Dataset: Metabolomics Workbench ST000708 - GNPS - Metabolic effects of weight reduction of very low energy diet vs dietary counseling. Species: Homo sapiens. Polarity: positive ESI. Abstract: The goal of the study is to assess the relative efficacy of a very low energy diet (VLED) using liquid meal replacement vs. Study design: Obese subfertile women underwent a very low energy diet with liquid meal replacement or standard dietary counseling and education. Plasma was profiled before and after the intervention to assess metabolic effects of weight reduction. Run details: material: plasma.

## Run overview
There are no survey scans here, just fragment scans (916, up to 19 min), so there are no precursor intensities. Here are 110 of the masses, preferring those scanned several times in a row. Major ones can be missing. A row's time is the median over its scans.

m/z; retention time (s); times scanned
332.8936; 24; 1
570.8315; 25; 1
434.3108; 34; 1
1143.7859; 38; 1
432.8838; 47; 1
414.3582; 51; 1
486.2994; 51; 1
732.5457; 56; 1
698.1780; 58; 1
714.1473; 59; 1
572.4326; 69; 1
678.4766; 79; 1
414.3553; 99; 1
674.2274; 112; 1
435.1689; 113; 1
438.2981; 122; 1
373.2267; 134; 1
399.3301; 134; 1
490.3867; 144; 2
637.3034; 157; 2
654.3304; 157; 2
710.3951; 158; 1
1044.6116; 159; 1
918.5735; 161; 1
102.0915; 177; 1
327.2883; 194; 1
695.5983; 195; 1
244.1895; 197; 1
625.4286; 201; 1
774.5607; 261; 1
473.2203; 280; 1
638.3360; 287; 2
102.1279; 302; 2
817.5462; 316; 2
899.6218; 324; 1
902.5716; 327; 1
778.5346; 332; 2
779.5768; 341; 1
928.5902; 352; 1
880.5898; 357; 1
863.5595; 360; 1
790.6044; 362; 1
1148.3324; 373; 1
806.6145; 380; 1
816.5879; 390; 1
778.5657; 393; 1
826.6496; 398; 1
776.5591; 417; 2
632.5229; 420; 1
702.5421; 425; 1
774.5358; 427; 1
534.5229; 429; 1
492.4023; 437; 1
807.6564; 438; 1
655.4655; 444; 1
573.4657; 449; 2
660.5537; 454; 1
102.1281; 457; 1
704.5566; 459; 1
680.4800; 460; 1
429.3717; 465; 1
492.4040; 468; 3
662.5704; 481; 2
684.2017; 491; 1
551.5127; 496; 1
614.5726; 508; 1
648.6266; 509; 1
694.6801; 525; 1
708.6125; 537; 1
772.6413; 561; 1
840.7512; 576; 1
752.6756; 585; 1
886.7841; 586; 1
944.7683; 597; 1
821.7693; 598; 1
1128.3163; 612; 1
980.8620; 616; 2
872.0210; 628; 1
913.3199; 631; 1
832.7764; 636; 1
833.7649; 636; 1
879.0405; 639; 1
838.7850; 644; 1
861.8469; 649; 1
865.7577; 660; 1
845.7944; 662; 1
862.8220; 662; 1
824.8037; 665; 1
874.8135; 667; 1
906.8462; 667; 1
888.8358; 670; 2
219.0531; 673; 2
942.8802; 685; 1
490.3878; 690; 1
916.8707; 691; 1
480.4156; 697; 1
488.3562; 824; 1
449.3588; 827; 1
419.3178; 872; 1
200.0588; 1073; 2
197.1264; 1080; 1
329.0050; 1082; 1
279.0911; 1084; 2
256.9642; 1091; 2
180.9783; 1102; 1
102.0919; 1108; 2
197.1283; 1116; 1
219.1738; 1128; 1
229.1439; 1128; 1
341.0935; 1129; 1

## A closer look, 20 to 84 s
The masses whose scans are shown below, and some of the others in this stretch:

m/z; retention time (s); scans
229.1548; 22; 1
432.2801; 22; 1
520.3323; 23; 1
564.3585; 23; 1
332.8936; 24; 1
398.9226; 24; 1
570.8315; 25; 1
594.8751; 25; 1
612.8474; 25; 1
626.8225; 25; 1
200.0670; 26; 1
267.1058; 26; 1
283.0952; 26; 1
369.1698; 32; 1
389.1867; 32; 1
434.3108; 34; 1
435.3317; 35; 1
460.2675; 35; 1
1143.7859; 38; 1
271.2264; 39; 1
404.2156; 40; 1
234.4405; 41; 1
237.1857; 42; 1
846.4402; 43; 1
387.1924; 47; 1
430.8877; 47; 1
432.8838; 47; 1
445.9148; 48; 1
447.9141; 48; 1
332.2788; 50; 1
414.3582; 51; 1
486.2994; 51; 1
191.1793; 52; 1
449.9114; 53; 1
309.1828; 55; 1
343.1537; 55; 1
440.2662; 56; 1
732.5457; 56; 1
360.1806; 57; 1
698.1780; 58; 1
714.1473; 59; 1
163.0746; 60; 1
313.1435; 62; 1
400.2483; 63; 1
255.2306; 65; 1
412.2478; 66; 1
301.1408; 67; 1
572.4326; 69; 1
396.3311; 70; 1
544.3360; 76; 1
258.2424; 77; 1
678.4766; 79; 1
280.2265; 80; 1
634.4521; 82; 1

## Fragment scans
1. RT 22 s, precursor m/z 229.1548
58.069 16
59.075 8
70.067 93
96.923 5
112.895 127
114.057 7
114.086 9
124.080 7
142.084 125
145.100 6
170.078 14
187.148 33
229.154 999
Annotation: Best ion formula, uncertain: C11H21N2O3+. The call may need more than this one scan.

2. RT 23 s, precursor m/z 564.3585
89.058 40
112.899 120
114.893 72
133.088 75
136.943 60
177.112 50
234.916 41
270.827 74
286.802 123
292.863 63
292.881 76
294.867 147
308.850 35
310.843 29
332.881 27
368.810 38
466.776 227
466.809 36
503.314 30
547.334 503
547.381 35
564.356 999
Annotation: The ion is C24H54NO13+. This scan alone may not settle the call.

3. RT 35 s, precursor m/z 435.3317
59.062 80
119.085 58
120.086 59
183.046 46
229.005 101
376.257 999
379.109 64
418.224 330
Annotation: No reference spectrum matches. No formula scored well. Neutral losses: C3H9N to 376.257. Low-mass fragments fit 119.085 C9H11+.

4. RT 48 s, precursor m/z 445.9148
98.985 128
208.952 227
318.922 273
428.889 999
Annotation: [M+NH4]+ of C9H15Cl6O4P, probably Tris(1,3-dichloro-2-propyl) phosphate, O=P(OC(CCl)CCl)(OC(CCl)CCl)OC(CCl)CCl. Class: Organic phosphoric acids and derivatives.
Candidates for C9H15Cl6O4P [M+NH4]+, with the chance of each:
- Tris(1,3-dichloro-2-propyl) phosphate, O=P(OC(CCl)CCl)(OC(CCl)CCl)OC(CCl)CCl, p=74%
- tris(2,3-dichloropropyl) phosphate, O=P(OCC(Cl)CCl)(OCC(Cl)CCl)OCC(Cl)CCl, p=7%
- something else, p=19%

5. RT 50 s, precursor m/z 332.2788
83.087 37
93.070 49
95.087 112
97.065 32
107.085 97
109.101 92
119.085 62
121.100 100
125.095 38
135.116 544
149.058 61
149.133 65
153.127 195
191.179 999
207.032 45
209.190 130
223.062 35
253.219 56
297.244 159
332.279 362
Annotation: C18H38NO4+; most likely C18H34O4 as [M+NH4]+. No structure assigned.

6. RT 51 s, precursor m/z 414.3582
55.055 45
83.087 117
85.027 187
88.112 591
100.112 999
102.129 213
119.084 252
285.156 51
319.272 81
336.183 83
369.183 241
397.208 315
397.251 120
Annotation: Best ion formula, uncertain: C24H48NO4+.

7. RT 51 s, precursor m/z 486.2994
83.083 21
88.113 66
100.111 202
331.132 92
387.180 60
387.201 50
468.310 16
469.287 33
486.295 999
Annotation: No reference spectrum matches. Ranked ion formulas (unconfirmed): C24H44N3O5S+, score 0.10. Low-mass fragments fit 100.111 C6H14N+, 88.113 C5H14N+.

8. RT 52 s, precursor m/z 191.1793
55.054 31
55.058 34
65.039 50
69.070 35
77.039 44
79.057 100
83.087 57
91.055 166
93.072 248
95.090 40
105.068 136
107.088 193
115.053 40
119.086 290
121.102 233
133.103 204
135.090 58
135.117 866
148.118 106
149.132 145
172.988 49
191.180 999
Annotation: The ion is C14H23+. This scan alone may not settle the call.

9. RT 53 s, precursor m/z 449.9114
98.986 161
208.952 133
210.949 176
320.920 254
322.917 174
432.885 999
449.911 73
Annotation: Likely inorganic or metal-containing ion.

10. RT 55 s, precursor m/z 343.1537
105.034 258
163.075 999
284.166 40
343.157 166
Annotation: Tentatively Di(propylene glycol) dibenzoate, CC(COCC(C)OC(=O)c1ccccc1)OC(=O)c1ccccc1 (C20H22O5, [M+H]+). Class: Benzene and substituted derivatives.
Candidates for C20H22O5 [M+H]+, with the chance of each:
- Di(propylene glycol) dibenzoate, CC(COCC(C)OC(=O)c1ccccc1)OC(=O)c1ccccc1, p=69%
- 2-(2-benzoyloxypropoxy)propyl benzoate, CC(COC(=O)c1ccccc1)OCC(C)OC(=O)c1ccccc1, p=9%
- 3-(3-benzoyloxypropoxy)propyl benzoate, O=C(OCCCOCCCOC(=O)c1ccccc1)c1ccccc1, p=8%
- 2-(1-benzoyloxypropan-2-yloxy)propyl benzoate, CC(COC(=O)c1ccccc1)OC(C)COC(=O)c1ccccc1, p=8%
- something else, p=6%

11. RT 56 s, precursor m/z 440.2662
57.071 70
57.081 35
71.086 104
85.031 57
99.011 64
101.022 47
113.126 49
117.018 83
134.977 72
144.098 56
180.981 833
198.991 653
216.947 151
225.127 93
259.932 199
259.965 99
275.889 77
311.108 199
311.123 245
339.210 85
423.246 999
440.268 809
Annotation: Best ion formula, uncertain: C20H42NO7S+. This scan alone may not settle the call.

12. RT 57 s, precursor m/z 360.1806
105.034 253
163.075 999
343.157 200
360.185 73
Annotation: Elutes with scan 10, and the two masses fit one molecule, C20H22O5, as [M+H]+ there and [M+NH4]+ here. Tentatively Di(propylene glycol) dibenzoate, CC(COCC(C)OC(=O)c1ccccc1)OC(=O)c1ccccc1 or a related isomer (C20H22O5, [M+NH4]+).
Candidates for C20H22O5 [M+NH4]+, with the chance of each:
- Di(propylene glycol) dibenzoate, CC(COCC(C)OC(=O)c1ccccc1)OC(=O)c1ccccc1, p=40%
- 3-(3-benzoyloxypropoxy)propyl benzoate, O=C(OCCCOCCCOC(=O)c1ccccc1)c1ccccc1, p=8%
- 2-(2-benzoyloxypropoxy)propyl benzoate, CC(COC(=O)c1ccccc1)OCC(C)OC(=O)c1ccccc1, p=4%
- 2-(1-benzoyloxypropan-2-yloxy)propyl benzoate, CC(COC(=O)c1ccccc1)OC(C)COC(=O)c1ccccc1, p=3%
- something else, p=45%

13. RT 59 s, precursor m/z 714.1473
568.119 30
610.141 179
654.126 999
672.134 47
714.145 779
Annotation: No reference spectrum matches. Ranked ion formulas (unconfirmed): C27H33NNaO20+, score 0.18. Neutral losses: C2H4O2 to 654.126.

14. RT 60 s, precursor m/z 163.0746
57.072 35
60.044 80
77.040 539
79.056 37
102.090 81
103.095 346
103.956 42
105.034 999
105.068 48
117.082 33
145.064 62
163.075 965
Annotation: The ion is C10H11O2+. This scan alone may not settle the call.
Candidates, with the chance of each:
- Allyl benzoate, C=CCOC(=O)c1ccccc1 as [M+H]+, p=26%
- Benzoylacetone, CC(=O)CC(=O)c1ccccc1 as [M+H]+, p=6%
- cyclopropyl benzoate, O=C(OC1CC1)c1ccccc1 as [M+H]+, p=3%
- 3-hydroxypropyl benzoate, O=C(OCCCO)c1ccccc1 as [M+H-H2O]+, p=3%
- 2-hydroxypropyl benzoate, CC(O)COC(=O)c1ccccc1 as [M+H-H2O]+, p=3%
- something else, p=59%

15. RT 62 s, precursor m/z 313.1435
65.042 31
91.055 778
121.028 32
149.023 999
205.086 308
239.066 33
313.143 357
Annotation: [M+H]+ of C19H20O4; probably Benzyl butyl phthalate, CCCCOC(=O)c1ccccc1C(=O)OCc1ccccc1 or a near isomer. Class: Benzene and substituted derivatives.
Candidates for C19H20O4 [M+H]+, with the chance of each:
- Benzyl butyl phthalate, CCCCOC(=O)c1ccccc1C(=O)OCc1ccccc1, p=45%
- something else, p=55%

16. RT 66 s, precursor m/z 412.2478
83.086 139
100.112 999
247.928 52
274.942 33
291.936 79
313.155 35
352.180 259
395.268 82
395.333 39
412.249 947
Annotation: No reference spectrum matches. No formula scored well. Low-mass fragments fit 100.112 C6H14N+, 83.086 C6H11+.

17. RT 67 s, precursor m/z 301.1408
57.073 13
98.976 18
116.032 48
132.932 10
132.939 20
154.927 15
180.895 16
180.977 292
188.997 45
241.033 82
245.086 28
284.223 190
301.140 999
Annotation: The ion is C16H22NaO4+. This ion alone may not settle the call.

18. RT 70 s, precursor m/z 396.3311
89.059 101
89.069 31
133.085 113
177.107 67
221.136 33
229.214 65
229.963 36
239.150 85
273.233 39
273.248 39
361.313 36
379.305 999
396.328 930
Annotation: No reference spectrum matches. No formula scored well. Neutral losses: NH3 to 379.305. Low-mass fragments fit 89.059 C4H9O2+.

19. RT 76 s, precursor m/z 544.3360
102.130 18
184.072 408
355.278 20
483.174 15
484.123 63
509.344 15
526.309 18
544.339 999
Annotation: C28H51NO7P+; most likely C28H50NO7P as [M+H]+. No structure assigned. This scan alone may not settle the call.

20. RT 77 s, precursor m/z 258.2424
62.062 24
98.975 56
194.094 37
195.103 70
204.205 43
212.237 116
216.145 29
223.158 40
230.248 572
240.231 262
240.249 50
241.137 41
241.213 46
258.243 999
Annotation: Best ion formula, uncertain: C15H32NO2+.

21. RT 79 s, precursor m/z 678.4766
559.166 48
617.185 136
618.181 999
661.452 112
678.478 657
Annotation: Best ion formula, uncertain: C35H68NO11+. Much of the strong signal is not assigned to this ion.

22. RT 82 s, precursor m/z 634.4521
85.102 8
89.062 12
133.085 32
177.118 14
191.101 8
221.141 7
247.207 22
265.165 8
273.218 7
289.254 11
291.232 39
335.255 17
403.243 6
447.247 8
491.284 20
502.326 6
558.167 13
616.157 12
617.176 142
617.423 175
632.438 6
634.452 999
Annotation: [M+NH4]+ of C33H60O10, probably Nonoxynol-9, CCCCCCCCCc1ccc(OCCOCCOCCOCCOCCOCCOCCOCCOCCO)cc1. Class: Phenol ethers.
Candidates for C33H60O10 [M+NH4]+, with the chance of each:
- Nonoxynol-9, CCCCCCCCCc1ccc(OCCOCCOCCOCCOCCOCCOCCOCCOCCO)cc1, p=73%
- CCC(C)CCC(CC)c1ccc(OCCOCCOCCOCCOCCOCCOCCOCCOCCO)cc1, p=6%
- CCC(C)CC(C)(CC)c1ccc(OCCOCCOCCOCCOCCOCCOCCOCCOCCO)cc1, p=5%
- CCCCCCC(C)(C)c1ccc(OCCOCCOCCOCCOCCOCCOCCOCCOCCO)cc1, p=4%
- something else, p=12%

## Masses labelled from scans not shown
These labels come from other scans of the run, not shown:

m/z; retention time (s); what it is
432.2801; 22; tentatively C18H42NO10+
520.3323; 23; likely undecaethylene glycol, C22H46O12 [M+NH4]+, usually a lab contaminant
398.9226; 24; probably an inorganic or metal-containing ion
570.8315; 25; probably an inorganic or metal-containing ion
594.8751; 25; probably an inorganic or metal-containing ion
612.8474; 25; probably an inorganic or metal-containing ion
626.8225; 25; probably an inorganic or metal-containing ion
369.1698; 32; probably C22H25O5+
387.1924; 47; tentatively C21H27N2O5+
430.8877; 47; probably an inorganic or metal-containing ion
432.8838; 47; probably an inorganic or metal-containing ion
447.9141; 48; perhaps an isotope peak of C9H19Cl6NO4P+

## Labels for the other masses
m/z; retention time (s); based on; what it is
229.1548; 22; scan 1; tentatively C11H21N2O3+
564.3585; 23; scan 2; probably C24H54NO13+
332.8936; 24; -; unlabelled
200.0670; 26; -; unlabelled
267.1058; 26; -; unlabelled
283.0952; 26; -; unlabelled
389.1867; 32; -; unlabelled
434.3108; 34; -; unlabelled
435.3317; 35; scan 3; unlabelled
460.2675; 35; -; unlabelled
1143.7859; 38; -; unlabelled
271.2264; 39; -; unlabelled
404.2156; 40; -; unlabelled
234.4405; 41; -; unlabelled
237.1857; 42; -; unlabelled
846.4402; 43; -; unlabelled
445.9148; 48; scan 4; likely Tris(1,3-dichloro-2-propyl) phosphate, C9H15Cl6O4P [M+NH4]+, usually a lab contaminant
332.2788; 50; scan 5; probably C18H34O4 [M+NH4]+
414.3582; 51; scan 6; tentatively C24H48NO4+
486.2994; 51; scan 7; unlabelled
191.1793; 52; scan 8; probably C14H23+
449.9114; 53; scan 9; probably an inorganic or metal-containing ion
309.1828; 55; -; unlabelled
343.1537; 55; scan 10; tentatively Di(propylene glycol) dibenzoate, C20H22O5 [M+H]+, usually a lab contaminant
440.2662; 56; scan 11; tentatively C20H42NO7S+
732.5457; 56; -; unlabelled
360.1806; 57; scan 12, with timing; probably [M+NH4]+ of the molecule that gives 343.1537 (tentatively Di(propylene glycol) dibenzoate), usually a lab contaminant
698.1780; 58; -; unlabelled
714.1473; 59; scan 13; unlabelled
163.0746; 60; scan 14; probably C10H11O2+
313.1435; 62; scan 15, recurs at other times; likely Benzyl butyl phthalate or an isomer, C19H20O4 [M+H]+, usually a lab contaminant (perhaps background, or a peak's tail)
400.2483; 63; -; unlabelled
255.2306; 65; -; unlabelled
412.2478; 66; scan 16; unlabelled
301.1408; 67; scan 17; probably C16H22NaO4+
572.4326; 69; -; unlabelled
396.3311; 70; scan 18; unlabelled
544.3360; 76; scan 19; probably C28H50NO7P [M+H]+
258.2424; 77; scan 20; tentatively C15H32NO2+
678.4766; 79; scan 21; tentatively C35H68NO11+ (the spectrum may be mixed)
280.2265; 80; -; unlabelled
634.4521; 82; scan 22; likely Nonoxynol-9, C33H60O10 [M+NH4]+, usually a lab contaminant

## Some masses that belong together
- At 55 s, 2 masses probably come from one molecule, tentatively Di(propylene glycol) dibenzoate (C20H22O5), usually a lab contaminant: 343.1537 [M+H]+ and 360.1806 [M+NH4]+.